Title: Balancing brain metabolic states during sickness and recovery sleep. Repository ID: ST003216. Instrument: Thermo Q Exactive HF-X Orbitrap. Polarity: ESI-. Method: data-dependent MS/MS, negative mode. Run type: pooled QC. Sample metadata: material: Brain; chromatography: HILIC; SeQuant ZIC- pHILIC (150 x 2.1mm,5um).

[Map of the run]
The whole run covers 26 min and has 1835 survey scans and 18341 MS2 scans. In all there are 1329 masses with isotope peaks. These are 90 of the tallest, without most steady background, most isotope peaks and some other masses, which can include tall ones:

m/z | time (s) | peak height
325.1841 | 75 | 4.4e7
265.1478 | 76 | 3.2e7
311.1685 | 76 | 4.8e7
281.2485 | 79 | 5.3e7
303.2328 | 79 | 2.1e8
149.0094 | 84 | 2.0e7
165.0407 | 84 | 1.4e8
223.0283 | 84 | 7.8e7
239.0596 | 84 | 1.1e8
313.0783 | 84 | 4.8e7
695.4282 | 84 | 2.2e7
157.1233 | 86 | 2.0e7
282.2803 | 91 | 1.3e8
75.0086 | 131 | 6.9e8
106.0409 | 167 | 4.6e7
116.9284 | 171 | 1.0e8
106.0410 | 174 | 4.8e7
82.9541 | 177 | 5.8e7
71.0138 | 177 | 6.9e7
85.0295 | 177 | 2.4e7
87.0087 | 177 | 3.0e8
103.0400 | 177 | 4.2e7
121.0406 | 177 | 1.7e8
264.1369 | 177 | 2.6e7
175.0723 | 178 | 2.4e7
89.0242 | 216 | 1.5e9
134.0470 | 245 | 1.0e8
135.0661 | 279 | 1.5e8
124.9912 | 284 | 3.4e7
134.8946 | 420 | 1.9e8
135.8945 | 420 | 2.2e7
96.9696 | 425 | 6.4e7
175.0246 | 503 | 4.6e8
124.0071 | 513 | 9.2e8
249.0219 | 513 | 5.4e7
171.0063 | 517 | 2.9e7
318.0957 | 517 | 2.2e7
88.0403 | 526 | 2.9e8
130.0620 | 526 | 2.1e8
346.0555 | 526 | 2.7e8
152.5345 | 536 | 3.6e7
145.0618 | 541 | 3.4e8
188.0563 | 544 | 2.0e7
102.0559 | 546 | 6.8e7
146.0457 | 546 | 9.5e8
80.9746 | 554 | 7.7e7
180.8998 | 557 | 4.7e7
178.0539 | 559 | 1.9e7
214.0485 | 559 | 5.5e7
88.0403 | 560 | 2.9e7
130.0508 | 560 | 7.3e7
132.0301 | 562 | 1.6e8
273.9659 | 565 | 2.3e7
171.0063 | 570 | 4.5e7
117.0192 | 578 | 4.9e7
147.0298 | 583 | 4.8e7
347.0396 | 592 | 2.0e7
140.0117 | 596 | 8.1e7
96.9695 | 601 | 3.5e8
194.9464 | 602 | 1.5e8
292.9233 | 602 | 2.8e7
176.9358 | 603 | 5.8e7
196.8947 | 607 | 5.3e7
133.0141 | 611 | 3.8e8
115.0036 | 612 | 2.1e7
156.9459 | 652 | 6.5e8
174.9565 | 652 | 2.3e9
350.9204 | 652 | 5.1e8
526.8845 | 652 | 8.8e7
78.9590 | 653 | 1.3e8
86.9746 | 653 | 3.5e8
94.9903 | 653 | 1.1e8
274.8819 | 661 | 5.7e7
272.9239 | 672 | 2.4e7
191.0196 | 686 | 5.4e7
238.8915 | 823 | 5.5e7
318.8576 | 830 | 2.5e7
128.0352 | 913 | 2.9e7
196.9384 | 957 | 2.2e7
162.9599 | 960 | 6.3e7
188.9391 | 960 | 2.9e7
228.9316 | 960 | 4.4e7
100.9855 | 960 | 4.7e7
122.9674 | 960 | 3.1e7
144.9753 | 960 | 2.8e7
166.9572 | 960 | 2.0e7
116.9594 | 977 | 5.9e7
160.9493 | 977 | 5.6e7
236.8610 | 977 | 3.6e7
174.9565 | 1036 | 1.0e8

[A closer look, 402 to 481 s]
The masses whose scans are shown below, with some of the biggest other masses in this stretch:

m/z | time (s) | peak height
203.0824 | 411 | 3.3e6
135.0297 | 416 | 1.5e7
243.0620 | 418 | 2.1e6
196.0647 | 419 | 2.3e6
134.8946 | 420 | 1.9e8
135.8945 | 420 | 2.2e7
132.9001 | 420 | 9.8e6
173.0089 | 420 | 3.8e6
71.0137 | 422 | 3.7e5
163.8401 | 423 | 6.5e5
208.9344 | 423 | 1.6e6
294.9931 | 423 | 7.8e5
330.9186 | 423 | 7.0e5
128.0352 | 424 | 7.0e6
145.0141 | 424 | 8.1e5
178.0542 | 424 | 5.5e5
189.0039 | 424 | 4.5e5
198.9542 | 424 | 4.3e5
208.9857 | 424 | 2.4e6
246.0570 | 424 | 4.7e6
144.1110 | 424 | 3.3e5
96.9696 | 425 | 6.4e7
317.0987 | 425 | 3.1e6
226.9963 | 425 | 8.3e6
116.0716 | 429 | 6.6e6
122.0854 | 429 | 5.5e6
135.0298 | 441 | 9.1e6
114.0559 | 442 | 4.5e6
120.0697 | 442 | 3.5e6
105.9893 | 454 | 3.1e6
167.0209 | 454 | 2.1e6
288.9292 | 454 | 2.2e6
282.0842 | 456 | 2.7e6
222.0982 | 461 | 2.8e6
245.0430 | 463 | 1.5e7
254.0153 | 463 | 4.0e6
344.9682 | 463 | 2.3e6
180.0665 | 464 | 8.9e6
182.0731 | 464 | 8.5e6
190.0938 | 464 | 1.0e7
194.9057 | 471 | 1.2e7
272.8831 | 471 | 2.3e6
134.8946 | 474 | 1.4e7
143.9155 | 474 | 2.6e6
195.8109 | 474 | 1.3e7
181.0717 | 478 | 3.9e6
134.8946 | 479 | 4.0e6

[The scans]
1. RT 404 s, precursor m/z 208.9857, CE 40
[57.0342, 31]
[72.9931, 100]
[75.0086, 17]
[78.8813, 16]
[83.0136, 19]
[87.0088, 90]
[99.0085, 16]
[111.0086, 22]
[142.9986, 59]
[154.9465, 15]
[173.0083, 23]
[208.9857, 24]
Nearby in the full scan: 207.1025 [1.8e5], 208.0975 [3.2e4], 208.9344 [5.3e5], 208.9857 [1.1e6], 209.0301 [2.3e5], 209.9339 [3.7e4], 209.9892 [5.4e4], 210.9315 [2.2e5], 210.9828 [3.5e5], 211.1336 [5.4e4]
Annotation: Ion formula probably C6H6ClO6-.
Peak assignments:
  57.0342: C3H5O-
  72.9931: C2HO3-
  75.0086: C2H3O3-
  83.0136: C4H3O2-
  87.0088: C3H3O3-
  99.0085: C4H3O3-
  111.0086: C5H3O3- loss of CH3ClO3
  142.9986: C5H3O5- loss of CH3ClO
  173.0083: C6H5O6- loss of HCl
  208.9857: C6H6ClO6- (precursor)
Ranked candidates:
  O=C1OC(Cl)(C(O)CO)C(O)=C1O as [M-H]-, p=8%
  O=C1OC(C(O)CO)C(OCl)=C1O as [M-H]- (in silico), p=4%
  Dehydroascorbic acid, O=C1OC(C(O)CO)C(=O)C1=O as [M+Cl]-, p=3%
  not listed, p=85%

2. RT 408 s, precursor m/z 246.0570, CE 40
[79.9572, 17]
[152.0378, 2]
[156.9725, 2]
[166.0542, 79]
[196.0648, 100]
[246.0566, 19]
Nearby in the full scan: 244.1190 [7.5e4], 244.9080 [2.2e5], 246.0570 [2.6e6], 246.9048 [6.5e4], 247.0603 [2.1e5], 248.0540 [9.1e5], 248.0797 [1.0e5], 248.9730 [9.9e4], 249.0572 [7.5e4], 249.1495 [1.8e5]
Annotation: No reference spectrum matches. Ranked ion formulas (unconfirmed): C7H17ClNO4S- 0.31; C6H17NO5PS- 0.29.

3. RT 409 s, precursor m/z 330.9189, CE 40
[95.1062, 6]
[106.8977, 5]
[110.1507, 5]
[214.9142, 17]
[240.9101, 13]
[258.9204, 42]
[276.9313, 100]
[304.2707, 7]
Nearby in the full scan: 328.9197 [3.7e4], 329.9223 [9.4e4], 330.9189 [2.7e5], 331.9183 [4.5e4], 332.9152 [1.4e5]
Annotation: Reads as inorganic or metal-containing ion.

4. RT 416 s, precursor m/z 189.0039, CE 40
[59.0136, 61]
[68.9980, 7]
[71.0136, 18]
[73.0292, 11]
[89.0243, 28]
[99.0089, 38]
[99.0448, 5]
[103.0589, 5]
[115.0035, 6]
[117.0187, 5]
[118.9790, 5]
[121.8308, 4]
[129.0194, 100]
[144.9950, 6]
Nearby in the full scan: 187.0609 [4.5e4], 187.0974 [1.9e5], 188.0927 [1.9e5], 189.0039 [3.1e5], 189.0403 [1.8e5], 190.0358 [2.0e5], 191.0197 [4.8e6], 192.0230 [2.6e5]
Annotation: The ion is C6H5O7-.
Peak assignments:
  59.0136: C2H3O2-
  68.9980: C3HO2-
  71.0136: C3H3O2-
  73.0292: C3H5O2-
  89.0243: C3H5O3- loss of C3O4
  99.0089: C4H3O3- loss of C2H2O4
  115.0035: C4H3O4- loss of C2H2O3
  117.0187: C4H5O4- loss of C2O3

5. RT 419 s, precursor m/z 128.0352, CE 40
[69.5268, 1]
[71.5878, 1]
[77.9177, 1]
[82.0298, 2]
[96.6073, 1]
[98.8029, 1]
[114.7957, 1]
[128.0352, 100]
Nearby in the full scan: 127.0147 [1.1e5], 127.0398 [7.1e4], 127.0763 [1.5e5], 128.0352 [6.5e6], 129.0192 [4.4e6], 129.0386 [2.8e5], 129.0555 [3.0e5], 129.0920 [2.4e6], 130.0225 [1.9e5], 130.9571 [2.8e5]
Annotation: The ion is C5H6NO3-. A better scan would help confirm this.

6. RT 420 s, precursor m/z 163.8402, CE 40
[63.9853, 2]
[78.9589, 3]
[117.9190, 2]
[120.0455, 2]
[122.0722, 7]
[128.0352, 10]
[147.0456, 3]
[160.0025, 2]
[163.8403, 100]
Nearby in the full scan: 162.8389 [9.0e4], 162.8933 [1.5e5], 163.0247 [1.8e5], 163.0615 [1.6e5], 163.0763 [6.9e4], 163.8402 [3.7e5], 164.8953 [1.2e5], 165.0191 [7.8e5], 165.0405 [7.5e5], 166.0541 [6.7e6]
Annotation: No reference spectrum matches. Formula: undetermined.

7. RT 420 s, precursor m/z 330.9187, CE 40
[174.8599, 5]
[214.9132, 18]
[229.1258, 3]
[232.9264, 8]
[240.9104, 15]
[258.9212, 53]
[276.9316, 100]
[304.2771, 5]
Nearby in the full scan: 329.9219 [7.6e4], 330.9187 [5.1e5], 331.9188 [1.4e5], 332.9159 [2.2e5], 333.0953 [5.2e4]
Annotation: Reads as inorganic or metal-containing ion.

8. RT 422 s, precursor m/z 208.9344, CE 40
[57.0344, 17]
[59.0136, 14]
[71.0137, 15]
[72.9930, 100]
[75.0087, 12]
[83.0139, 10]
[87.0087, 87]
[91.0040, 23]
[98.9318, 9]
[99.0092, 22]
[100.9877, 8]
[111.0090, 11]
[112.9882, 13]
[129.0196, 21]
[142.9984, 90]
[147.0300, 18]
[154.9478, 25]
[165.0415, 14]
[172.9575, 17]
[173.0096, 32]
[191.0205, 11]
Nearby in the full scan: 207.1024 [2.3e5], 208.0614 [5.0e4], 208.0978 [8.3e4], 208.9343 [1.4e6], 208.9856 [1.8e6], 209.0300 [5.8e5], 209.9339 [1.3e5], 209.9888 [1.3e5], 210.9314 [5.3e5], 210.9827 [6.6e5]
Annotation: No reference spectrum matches. Formula: undetermined. The spectrum may be mixed.

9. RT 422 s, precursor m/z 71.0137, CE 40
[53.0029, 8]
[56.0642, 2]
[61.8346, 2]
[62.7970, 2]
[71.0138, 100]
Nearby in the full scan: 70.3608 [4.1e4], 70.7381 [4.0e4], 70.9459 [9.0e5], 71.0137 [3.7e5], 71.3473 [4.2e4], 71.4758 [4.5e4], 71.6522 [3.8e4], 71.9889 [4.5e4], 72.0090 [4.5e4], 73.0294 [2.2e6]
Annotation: Likely formula C3H4O2 ([M-H]-, ion C3H3O2-). A better scan would help confirm this. The spectrum may be mixed.
Peak assignments:
  53.0029: C3HO- loss of H2O
  71.0138: C3H3O2- (precursor)
Ranked candidates for C3H4O2 [M-H]-:
  Acrylic acid, C=CC(=O)O, p=35%
  cycloprop-2-ene-1,1-diol, OC1(O)C=C1, p=8%
  2-Hydroxyprop-2-enal, C=C(O)C=O, p=7%
  not listed, p=50%

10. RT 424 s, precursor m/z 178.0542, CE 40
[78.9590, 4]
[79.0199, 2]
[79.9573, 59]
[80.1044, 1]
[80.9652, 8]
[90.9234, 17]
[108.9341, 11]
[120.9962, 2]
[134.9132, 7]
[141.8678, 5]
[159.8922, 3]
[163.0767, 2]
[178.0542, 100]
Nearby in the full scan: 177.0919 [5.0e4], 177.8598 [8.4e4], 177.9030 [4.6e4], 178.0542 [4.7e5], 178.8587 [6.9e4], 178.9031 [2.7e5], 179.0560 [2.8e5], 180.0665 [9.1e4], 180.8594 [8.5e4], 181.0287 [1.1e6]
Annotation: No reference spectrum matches. Formula: undetermined.

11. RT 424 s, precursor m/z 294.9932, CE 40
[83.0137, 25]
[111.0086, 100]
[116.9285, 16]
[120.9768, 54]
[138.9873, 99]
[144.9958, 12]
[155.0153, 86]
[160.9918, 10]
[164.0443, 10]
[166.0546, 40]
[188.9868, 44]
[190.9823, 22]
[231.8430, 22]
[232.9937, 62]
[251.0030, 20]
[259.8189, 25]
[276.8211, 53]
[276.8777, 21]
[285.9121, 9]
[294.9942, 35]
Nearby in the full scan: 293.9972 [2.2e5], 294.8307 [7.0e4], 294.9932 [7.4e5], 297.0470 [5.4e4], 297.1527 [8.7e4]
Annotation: Reads as inorganic or metal-containing ion. A better scan would help confirm this.

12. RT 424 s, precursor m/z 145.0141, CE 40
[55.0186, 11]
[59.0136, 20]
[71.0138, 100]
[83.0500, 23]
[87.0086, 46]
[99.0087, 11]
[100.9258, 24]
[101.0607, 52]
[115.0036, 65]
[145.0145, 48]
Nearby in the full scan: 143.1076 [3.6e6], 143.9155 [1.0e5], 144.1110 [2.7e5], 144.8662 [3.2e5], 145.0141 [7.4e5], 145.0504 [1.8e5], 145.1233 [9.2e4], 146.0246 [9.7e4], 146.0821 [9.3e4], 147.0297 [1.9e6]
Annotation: The ion is C5H5O5-.
Peak assignments:
  55.0186: C3H3O- loss of C2H2O4
  59.0136: C2H3O2- loss of C3H2O3
  71.0138: C3H3O2- loss of C2H2O3
  87.0086: C3H3O3- loss of C2H2O2
  99.0087: C4H3O3- loss of CH2O2
  115.0036: C4H3O4- loss of CH2O
  145.0145: C5H5O5- (precursor)

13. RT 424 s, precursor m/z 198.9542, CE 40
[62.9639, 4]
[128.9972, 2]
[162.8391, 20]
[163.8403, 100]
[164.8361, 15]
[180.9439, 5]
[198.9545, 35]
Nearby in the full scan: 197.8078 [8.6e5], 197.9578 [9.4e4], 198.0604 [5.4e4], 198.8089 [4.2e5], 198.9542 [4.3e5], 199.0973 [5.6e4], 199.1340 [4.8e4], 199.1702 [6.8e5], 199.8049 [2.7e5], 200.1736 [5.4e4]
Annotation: Reads as inorganic or metal-containing ion. The spectrum may be mixed.

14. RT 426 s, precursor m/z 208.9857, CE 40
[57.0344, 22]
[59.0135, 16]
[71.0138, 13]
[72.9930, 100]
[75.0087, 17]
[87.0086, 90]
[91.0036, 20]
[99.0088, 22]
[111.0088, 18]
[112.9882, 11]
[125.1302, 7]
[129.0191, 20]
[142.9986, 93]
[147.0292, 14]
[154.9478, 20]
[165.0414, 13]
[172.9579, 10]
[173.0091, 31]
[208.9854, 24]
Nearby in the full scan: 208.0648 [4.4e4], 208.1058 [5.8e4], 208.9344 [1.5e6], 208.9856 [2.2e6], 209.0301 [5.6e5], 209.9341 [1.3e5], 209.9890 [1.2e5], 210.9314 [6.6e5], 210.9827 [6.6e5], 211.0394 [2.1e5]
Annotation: Ion formula probably C6H6ClO6-.
Peak assignments:
  57.0344: C3H5O-
  59.0135: C2H3O2-
  71.0138: C3H3O2-
  72.9930: C2HO3-
  75.0087: C2H3O3-
  87.0086: C3H3O3-
  91.0036: C2H3O4-
  99.0088: C4H3O3-
  111.0088: C5H3O3- loss of CH3ClO3
  112.9882: C4HO4- loss of C2H5ClO2
  129.0191: C5H5O4- loss of CHClO2
  142.9986: C5H3O5- loss of CH3ClO
  173.0091: C6H5O6- loss of HCl
  208.9854: C6H6ClO6- (precursor)
Ranked candidates:
  O=C1OC(Cl)(C(O)CO)C(O)=C1O as [M-H]-, p=8%
  O=C1OC(C(O)CO)C(OCl)=C1O as [M-H]- (in silico), p=4%
  Dehydroascorbic acid, O=C1OC(C(O)CO)C(=O)C1=O as [M+Cl]-, p=3%
  not listed, p=85%

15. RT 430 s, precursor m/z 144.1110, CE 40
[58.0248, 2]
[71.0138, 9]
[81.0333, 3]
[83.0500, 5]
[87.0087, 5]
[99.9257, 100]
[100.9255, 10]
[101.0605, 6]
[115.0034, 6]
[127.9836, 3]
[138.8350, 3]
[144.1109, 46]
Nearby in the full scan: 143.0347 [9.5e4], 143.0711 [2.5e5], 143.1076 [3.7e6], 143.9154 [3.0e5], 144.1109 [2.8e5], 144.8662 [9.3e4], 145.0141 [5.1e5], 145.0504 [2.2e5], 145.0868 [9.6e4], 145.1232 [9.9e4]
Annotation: Ion formula probably C8H15O2-. The selected precursor is its M+1 isotope peak. The spectrum may be mixed.

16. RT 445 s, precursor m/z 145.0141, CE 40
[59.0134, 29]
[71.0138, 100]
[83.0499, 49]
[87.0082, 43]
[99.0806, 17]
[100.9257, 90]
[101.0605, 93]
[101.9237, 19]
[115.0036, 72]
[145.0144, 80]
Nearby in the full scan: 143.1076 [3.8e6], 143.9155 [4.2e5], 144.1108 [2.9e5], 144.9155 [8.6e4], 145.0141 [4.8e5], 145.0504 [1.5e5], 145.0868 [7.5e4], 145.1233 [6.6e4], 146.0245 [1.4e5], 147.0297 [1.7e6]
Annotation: The ion is C5H5O5-. The spectrum may be mixed.

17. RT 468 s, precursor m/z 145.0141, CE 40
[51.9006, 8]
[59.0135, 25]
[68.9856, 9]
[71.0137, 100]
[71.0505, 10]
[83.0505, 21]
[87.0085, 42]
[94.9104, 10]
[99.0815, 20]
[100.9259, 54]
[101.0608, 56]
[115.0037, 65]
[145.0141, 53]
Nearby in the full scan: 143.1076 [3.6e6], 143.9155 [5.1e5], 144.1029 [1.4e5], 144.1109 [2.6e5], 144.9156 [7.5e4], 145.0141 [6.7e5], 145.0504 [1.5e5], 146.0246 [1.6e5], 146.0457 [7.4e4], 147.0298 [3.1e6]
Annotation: The ion is C5H5O5-.
Peak assignments:
  59.0135: C2H3O2- loss of C3H2O3
  71.0137: C3H3O2- loss of C2H2O3
  87.0085: C3H3O3- loss of C2H2O2
  115.0037: C4H3O4- loss of CH2O
  145.0141: C5H5O5- (precursor)

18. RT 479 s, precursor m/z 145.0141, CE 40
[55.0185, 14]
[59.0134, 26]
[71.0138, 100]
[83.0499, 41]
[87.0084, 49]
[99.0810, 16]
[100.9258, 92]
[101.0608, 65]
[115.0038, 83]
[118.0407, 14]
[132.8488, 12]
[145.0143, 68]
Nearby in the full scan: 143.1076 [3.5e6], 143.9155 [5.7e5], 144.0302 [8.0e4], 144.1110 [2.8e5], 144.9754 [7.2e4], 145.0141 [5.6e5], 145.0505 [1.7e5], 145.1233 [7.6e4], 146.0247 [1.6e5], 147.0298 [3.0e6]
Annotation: The ion is C5H5O5-.
Peak assignments:
  55.0185: C3H3O- loss of C2H2O4
  59.0134: C2H3O2- loss of C3H2O3
  71.0138: C3H3O2- loss of C2H2O3
  87.0084: C3H3O3- loss of C2H2O2
  115.0038: C4H3O4- loss of CH2O
  145.0143: C5H5O5- (precursor)

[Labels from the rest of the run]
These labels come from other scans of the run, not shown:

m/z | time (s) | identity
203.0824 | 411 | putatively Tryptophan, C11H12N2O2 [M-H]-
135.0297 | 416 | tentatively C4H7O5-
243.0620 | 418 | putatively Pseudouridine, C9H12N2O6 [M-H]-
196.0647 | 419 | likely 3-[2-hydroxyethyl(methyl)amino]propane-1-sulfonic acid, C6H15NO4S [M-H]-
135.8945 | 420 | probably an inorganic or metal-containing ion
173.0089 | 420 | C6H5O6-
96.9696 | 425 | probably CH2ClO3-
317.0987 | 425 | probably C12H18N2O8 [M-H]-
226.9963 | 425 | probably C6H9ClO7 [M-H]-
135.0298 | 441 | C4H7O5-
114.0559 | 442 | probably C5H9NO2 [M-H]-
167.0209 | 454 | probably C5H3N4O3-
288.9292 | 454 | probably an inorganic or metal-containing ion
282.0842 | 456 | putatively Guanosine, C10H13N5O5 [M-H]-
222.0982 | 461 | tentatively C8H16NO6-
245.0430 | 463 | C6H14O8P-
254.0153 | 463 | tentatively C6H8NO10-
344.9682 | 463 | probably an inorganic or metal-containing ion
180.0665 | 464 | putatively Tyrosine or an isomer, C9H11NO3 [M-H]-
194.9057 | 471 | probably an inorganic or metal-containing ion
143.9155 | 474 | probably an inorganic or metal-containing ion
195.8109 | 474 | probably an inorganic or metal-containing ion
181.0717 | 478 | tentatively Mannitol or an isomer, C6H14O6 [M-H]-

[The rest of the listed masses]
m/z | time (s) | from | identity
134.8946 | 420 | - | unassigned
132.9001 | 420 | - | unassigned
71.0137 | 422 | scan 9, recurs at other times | probably C3H4O2 [M-H]- (the spectrum may be mixed) (perhaps background, or a peak's tail)
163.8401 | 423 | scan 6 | unassigned
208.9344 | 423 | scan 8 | unassigned
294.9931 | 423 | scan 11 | probably an inorganic or metal-containing ion
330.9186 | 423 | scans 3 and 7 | probably an inorganic or metal-containing ion
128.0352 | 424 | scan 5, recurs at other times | probably C5H6NO3- (perhaps background, or a peak's tail)
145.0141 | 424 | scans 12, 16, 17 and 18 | C5H5O5-
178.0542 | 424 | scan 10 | unassigned
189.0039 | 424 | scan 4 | C6H5O7-
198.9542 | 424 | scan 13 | probably an inorganic or metal-containing ion
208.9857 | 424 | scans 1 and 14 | tentatively C6H6ClO6-
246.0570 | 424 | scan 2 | unassigned
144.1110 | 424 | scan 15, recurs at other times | perhaps an isotope peak of C8H15O2- (perhaps background, or a peak's tail)
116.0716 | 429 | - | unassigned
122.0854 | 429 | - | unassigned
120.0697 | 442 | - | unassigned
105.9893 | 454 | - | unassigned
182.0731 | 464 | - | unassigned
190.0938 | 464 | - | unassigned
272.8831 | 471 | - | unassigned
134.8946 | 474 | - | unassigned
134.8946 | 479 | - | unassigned